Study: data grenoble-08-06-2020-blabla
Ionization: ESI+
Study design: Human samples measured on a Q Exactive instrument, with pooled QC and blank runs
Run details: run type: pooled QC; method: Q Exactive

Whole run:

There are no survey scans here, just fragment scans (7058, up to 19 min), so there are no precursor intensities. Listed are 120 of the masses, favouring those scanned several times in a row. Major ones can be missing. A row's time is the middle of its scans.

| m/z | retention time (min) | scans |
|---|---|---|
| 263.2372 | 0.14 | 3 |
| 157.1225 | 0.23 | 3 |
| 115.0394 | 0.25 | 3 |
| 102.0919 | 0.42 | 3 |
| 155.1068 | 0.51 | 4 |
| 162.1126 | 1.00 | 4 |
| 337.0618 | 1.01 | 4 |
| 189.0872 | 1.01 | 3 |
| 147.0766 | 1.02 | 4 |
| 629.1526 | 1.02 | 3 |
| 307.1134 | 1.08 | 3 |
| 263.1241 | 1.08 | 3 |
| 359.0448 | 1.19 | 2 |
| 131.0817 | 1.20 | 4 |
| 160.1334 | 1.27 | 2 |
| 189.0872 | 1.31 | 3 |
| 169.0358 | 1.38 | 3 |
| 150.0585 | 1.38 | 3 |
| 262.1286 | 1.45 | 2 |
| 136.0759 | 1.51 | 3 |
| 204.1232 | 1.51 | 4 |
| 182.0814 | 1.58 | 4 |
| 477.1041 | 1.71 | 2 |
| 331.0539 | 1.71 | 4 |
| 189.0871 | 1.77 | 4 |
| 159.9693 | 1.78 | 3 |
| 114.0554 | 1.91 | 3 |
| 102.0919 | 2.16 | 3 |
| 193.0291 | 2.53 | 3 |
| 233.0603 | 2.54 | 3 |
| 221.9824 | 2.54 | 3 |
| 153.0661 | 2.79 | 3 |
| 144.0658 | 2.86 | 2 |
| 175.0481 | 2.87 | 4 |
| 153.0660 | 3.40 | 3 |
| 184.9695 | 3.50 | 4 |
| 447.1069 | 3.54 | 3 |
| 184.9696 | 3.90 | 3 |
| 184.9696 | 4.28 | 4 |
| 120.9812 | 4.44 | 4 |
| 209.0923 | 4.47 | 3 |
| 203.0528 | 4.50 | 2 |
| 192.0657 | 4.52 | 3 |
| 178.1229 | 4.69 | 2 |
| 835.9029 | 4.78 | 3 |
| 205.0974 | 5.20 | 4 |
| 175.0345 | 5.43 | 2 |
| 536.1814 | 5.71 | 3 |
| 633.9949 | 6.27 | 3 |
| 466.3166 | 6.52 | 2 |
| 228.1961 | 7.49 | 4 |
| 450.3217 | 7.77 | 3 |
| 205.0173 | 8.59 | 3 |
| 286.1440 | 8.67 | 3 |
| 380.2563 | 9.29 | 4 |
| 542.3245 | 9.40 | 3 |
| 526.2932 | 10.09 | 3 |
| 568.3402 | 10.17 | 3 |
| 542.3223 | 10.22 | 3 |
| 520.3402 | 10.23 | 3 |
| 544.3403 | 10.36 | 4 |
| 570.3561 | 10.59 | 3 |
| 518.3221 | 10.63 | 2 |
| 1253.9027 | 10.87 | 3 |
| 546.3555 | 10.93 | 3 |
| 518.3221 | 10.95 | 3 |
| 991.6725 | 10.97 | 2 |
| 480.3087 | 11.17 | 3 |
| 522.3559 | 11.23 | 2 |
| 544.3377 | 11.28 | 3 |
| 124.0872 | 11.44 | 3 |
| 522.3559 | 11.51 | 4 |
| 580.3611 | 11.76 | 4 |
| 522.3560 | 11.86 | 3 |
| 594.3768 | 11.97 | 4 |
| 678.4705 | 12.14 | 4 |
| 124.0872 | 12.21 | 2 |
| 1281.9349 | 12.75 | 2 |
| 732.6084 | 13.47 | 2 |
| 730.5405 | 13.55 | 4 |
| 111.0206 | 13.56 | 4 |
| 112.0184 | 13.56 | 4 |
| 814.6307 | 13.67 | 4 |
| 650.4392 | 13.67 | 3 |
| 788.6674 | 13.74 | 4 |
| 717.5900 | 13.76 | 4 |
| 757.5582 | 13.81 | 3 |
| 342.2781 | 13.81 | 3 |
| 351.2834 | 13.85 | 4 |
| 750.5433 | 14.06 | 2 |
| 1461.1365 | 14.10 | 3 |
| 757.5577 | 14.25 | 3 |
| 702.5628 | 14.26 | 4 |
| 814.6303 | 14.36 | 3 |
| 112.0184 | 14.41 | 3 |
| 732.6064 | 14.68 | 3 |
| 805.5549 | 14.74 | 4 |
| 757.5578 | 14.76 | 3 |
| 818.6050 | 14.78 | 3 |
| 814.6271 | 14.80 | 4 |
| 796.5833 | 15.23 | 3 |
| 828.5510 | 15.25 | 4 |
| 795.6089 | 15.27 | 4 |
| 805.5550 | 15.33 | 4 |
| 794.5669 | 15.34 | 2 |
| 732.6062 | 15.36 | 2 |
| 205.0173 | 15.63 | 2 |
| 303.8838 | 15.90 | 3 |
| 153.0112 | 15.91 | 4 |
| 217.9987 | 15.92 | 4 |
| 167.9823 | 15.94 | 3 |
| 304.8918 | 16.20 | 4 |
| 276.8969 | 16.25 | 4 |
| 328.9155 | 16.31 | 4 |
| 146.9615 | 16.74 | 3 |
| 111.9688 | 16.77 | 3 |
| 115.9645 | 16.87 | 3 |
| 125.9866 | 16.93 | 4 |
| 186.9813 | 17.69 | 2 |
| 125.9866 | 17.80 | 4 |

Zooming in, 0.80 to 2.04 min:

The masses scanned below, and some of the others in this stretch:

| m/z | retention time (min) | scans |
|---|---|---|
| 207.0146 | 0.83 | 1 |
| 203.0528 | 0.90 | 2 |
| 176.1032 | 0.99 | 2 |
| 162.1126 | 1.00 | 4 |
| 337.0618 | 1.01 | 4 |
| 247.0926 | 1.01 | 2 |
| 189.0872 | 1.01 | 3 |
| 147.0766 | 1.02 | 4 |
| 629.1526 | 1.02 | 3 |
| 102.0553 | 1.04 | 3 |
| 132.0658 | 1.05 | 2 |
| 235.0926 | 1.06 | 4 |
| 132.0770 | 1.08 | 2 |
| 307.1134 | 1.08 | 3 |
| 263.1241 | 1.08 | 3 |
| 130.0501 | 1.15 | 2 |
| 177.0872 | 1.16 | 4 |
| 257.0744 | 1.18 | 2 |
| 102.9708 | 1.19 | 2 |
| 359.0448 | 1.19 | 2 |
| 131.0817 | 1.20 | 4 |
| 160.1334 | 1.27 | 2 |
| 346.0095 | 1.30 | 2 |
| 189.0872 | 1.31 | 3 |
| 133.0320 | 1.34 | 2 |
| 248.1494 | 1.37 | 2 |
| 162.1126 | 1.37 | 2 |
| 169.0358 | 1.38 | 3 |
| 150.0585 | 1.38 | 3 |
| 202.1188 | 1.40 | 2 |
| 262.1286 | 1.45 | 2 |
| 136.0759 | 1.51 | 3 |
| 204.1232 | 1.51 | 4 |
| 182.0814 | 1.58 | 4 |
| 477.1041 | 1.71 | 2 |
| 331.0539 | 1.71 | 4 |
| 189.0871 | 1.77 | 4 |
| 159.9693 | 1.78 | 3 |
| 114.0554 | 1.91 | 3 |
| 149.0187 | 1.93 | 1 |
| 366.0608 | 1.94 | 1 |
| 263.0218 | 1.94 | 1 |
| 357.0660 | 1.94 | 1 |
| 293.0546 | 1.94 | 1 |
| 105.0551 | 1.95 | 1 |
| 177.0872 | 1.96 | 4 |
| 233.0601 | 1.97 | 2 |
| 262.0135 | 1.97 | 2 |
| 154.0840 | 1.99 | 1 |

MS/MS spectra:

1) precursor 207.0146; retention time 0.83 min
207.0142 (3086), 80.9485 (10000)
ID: Tentative composition C5H9KN2NaO3+. Another ion of the same compound would help confirm this. Some main peaks are unassigned, so the spectrum may be mixed.

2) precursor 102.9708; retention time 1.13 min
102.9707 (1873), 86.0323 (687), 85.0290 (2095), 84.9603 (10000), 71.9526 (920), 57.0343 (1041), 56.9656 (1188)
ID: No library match. No confident formula. Mass differences fit H2O to 84.9603, CH2O2 to 56.9656.

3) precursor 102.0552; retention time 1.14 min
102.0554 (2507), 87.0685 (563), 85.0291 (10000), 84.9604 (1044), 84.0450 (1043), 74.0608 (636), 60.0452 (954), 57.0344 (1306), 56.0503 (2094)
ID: Likely formula C4H7NO2 ([M+H]+, ion C4H8NO2+). (p = 0.73).
Candidates for C4H7NO2 [M+H]+, with the chance of each: Acetoacetamide, CC(=O)CC(N)=O 0.13 | none of these 0.87
Annotated peaks: m/z 102.0554 precursor | m/z 85.0291 C4H5O2+ (NH3 lost) | m/z 84.0450 C4H6NO+ (H2O lost) | m/z 74.0608 C3H8NO+ (CO lost) | m/z 60.0452 C2H6NO+ (C2H2O lost) | m/z 57.0344 C3H5O+ (CH3NO lost) | m/z 56.0503 C3H6N+ (CH2O2 lost)

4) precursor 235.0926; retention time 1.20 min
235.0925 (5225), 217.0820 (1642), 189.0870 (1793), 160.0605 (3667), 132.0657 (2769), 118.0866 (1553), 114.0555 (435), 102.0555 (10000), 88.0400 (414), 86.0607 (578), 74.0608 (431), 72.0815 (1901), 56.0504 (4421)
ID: [M+H]+ of C8H14N2O6, probably Ethylenediaminetriacetic acid, O=C(O)CNCCN(CC(=O)O)CC(=O)O. (p = 0.71).
Candidates for C8H14N2O6 [M+H]+, with the chance of each: Ethylenediaminetriacetic acid, O=C(O)CNCCN(CC(=O)O)CC(=O)O 0.71 | none of these 0.29
Annotated peaks: m/z 235.0925 precursor | m/z 217.0820 C8H13N2O5+ (H2O lost) | m/z 189.0870 C7H13N2O4+ (CH2O2 lost) | m/z 160.0605 C6H10NO4+ from *CCN(CC(=O)O)CC(=O)O | m/z 132.0657 C5H10NO3+ | m/z 118.0866 C5H12NO2+ | m/z 114.0555 C5H8NO2+ | m/z 102.0555 C4H8NO2+ from *CCNCC(=O)O | m/z 88.0400 C3H6NO2+ | m/z 86.0607 C4H8NO+ | m/z 74.0608 C3H8NO+ | m/z 72.0815 C4H10N+ | m/z 56.0504 C3H6N+

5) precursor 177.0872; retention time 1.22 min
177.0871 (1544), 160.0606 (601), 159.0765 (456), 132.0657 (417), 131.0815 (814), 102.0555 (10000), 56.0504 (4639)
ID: [M+H]+ of C6H12N2O4, probably Ethylenediaminediacetic acid, O=C(O)CNCCNCC(=O)O. (p = 0.72). Class: Carboxylic acids and derivatives.
Candidates for C6H12N2O4 [M+H]+, with the chance of each: Ethylenediaminediacetic acid, O=C(O)CNCCNCC(=O)O 0.72 | 2-[2-aminoethyl(carboxymethyl)amino]acetic acid, NCCN(CC(=O)O)CC(=O)O 0.11 | none of these 0.17
Annotated peaks: m/z 177.0871 precursor | m/z 160.0606 C6H10NO4+ (NH3 lost) | m/z 159.0765 C6H11N2O3+ (H2O lost) | m/z 132.0657 C5H10NO3+ (CH3NO lost) | m/z 131.0815 C5H11N2O2+ (CH2O2 lost) | m/z 102.0555 C4H8NO2+ from *CCNCC(=O)O | m/z 56.0504 C3H6N+

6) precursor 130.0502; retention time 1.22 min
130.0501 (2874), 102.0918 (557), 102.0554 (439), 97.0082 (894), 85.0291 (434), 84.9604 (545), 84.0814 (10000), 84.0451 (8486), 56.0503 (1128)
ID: Likely formula C5H7NO3 ([M+H]+, ion C5H8NO3+).

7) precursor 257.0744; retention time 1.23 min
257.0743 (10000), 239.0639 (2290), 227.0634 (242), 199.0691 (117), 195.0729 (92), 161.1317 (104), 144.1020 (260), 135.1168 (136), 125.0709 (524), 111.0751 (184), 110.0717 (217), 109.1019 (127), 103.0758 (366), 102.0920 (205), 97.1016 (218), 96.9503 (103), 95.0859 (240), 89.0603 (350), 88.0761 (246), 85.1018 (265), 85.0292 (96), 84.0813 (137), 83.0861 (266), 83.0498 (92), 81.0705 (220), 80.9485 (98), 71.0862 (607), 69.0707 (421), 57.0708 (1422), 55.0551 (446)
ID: Tentative composition C8H14N2NaO6+. (p = 0.69).
Annotated peaks: m/z 257.0743 precursor | m/z 199.0691 C6H12N2NaO4+ (C2H2O2 lost) | m/z 144.1020 C7H14NO2+ | m/z 125.0709 C6H9N2O+ | m/z 103.0758 C5H11O2+ | m/z 102.0920 C5H12NO+ | m/z 97.1016 C7H13+ | m/z 95.0859 C7H11+ | m/z 89.0603 C4H9O2+ | m/z 88.0761 C4H10NO+ | m/z 85.1018 C6H13+ | m/z 85.0292 C4H5O2+ | m/z 84.0813 C5H10N+ | m/z 83.0861 C6H11+ | m/z 83.0498 C5H7O+ | m/z 81.0705 C6H9+ | m/z 71.0862 C5H11+ | m/z 69.0707 C5H9+ | m/z 57.0708 C4H9+ | m/z 55.0551 C4H7+

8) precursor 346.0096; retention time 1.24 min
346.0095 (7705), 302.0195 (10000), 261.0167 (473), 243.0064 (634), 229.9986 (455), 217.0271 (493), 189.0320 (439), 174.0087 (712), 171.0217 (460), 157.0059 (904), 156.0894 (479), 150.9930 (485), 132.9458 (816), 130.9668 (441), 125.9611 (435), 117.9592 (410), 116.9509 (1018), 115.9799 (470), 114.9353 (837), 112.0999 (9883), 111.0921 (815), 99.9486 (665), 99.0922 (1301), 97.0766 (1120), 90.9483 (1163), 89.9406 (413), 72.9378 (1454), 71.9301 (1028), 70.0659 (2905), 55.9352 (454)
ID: Probably not a sample metabolite as such: iron adduct ion, FeC10H14N2O8+. (p = 0.67)

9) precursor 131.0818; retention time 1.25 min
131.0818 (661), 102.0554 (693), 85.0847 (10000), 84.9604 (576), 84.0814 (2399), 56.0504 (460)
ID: Tentative composition C5H11N2O2+. Some main peaks are unassigned, so the spectrum may be mixed.

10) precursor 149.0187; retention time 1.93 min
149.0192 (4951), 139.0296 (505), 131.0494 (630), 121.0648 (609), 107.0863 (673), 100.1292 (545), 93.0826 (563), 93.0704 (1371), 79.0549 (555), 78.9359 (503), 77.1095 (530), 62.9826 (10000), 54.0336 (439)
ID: Reads as inorganic or metal-containing ion. A better scan would help confirm this. (p = 0.78)

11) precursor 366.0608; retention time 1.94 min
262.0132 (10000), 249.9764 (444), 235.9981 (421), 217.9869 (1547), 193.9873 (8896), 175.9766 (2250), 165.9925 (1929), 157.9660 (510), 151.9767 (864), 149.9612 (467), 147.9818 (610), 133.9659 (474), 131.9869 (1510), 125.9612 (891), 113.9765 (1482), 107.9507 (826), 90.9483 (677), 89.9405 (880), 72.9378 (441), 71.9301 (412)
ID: Reads as inorganic or metal-containing ion. (p = 0.80)

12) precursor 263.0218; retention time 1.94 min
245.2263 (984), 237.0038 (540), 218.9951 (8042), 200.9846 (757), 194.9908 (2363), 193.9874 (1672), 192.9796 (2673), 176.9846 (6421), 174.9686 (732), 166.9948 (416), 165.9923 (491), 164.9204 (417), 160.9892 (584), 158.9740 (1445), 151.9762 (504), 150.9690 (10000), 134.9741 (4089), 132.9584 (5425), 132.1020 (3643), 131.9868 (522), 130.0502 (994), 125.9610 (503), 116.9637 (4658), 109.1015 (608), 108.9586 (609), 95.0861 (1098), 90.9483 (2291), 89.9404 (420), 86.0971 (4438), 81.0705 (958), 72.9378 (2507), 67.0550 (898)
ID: Reads as inorganic or metal-containing ion. (p = 0.80)

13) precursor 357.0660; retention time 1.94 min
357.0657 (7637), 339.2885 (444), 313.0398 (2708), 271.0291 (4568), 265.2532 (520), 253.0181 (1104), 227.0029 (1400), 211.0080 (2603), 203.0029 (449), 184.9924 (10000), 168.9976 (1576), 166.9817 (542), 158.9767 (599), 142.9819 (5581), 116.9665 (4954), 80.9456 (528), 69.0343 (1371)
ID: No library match. No confident formula. Mass differences fit C6H10O4 to 211.0080. Fragments with one fitting formula: 69.0343 C4H5O+.

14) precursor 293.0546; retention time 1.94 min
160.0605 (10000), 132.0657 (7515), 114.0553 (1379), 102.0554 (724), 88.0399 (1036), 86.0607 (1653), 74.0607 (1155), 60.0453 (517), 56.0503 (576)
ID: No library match. No confident formula. Fragments with one fitting formula: 132.0657 C5H10NO3+, 114.0553 C5H8NO2+, 102.0554 C4H8NO2+, 88.0399 C3H6NO2+, 86.0607 C4H8NO+, 74.0607 C3H8NO+.

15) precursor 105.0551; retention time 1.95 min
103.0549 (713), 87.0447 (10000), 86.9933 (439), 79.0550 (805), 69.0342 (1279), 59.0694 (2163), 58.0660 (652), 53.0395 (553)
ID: Likely formula C4H8O3 ([M+H]+, ion C4H9O3+). (p = 0.75).
Candidates for C4H8O3 [M+H]+, with the chance of each: 4-Hydroxybutyric acid, O=C(O)CCCO 0.12 | none of these 0.88
Annotated peaks: m/z 87.0447 C4H7O2+ (H2O lost) | m/z 69.0342 C4H5O+ (2 H2O lost)

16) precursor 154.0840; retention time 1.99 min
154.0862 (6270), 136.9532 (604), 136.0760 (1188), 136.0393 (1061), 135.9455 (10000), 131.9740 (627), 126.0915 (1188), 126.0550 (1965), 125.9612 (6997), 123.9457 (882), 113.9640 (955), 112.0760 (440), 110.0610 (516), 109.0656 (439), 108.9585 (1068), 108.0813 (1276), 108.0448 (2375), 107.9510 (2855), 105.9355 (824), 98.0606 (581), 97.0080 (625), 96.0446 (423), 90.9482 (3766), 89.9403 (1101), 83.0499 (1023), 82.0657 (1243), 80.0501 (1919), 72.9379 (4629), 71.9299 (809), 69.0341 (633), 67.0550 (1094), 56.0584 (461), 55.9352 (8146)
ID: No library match. No confident formula. Fragments with one fitting formula: 110.0610 C6H8NO+, 108.0448 C6H6NO+, 98.0606 C5H8NO+, 82.0657 C5H8N+, 80.0501 C5H6N+.

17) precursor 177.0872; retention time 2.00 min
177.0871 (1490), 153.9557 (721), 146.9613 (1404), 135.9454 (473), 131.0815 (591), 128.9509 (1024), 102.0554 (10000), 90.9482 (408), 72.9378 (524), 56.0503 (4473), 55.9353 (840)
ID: [M+H]+ of C6H12N2O4, probably Ethylenediaminediacetic acid, O=C(O)CNCCNCC(=O)O. (p = 0.70).
Candidates for C6H12N2O4 [M+H]+, with the chance of each: Ethylenediaminediacetic acid, O=C(O)CNCCNCC(=O)O 0.70 | 2-amino-4-(2-aminoacetyl)oxybutanoic acid, NCC(=O)OCCC(N)C(=O)O 0.05 | none of these 0.25
Annotated peaks: m/z 177.0871 precursor | m/z 131.0815 C5H11N2O2+ (CH2O2 lost) | m/z 102.0554 C4H8NO2+ from *CCNCC(=O)O | m/z 56.0503 C3H6N+

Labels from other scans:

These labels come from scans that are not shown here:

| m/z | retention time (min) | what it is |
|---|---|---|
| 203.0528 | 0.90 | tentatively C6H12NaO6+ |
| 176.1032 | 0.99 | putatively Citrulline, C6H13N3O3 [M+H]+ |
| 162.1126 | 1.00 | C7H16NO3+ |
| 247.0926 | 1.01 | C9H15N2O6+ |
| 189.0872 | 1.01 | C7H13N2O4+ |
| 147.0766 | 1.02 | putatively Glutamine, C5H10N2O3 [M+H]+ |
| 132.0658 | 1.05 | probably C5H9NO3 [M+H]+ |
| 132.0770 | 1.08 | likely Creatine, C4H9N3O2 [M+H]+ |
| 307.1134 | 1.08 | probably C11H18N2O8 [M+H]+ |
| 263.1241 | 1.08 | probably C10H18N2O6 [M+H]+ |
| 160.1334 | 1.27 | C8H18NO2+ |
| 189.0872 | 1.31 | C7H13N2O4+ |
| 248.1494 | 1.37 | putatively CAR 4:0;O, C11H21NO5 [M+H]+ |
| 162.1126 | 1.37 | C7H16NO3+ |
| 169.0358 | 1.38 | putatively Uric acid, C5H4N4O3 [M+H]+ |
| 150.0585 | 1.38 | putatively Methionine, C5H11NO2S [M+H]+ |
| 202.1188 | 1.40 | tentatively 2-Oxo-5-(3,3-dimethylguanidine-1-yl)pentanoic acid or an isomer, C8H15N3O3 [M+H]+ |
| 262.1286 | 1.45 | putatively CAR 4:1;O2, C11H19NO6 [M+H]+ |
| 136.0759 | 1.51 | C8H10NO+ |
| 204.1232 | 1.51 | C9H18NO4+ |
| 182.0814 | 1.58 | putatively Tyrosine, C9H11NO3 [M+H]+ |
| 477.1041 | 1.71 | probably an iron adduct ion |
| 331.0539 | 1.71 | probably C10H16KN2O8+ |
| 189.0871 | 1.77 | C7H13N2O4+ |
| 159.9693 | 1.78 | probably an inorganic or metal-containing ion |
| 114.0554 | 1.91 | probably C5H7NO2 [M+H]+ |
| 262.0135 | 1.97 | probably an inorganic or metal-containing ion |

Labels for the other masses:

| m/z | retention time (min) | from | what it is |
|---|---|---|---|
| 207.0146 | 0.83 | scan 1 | tentatively C5H9KN2NaO3+ (the spectrum may be mixed) |
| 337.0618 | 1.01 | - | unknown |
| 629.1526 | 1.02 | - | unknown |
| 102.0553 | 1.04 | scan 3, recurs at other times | probably C4H7NO2 [M+H]+ (perhaps background, or a peak's tail) |
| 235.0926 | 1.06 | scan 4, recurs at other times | likely Ethylenediaminetriacetic acid, C8H14N2O6 [M+H]+ (perhaps background, or a peak's tail) |
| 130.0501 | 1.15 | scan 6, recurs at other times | probably C5H7NO3 [M+H]+ (perhaps background, or a peak's tail) |
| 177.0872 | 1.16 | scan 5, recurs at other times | likely Ethylenediaminediacetic acid, C6H12N2O4 [M+H]+ (perhaps background, or a peak's tail) |
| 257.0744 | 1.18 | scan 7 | tentatively C8H14N2NaO6+ |
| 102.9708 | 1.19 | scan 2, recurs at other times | unknown (perhaps background, or a peak's tail) |
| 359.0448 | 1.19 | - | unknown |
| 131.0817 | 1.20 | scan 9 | tentatively C5H11N2O2+ (the spectrum may be mixed) |
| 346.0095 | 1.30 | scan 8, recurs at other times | probably an iron adduct ion (perhaps background, or a peak's tail) |
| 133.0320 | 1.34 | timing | probably [M+H-NH3]+ of the molecule that gives 150.0585 (putatively Methionine) |
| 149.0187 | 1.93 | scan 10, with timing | probably [M+2Na-H]+ of the molecule that gives 105.0551 (C4H8O3) |
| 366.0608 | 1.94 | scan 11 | probably an inorganic or metal-containing ion |
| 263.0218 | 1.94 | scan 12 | probably an inorganic or metal-containing ion |
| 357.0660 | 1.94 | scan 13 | unknown |
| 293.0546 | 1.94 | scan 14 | unknown |
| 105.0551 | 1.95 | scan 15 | probably C4H8O3 [M+H]+ |
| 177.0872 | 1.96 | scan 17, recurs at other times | likely Ethylenediaminediacetic acid, C6H12N2O4 [M+H]+ (perhaps background, or a peak's tail) |
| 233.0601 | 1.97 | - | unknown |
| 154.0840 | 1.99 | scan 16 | unknown |

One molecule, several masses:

- At 1.38 min, 2 masses probably come from one molecule, putatively Methionine (C5H11NO2S): 150.0585 [M+H]+ and 133.0320 [M+H-NH3]+.
- At 1.95 min, 2 masses probably come from one molecule, C4H8O3: 105.0551 [M+H]+ and 149.0187 [M+2Na-H]+.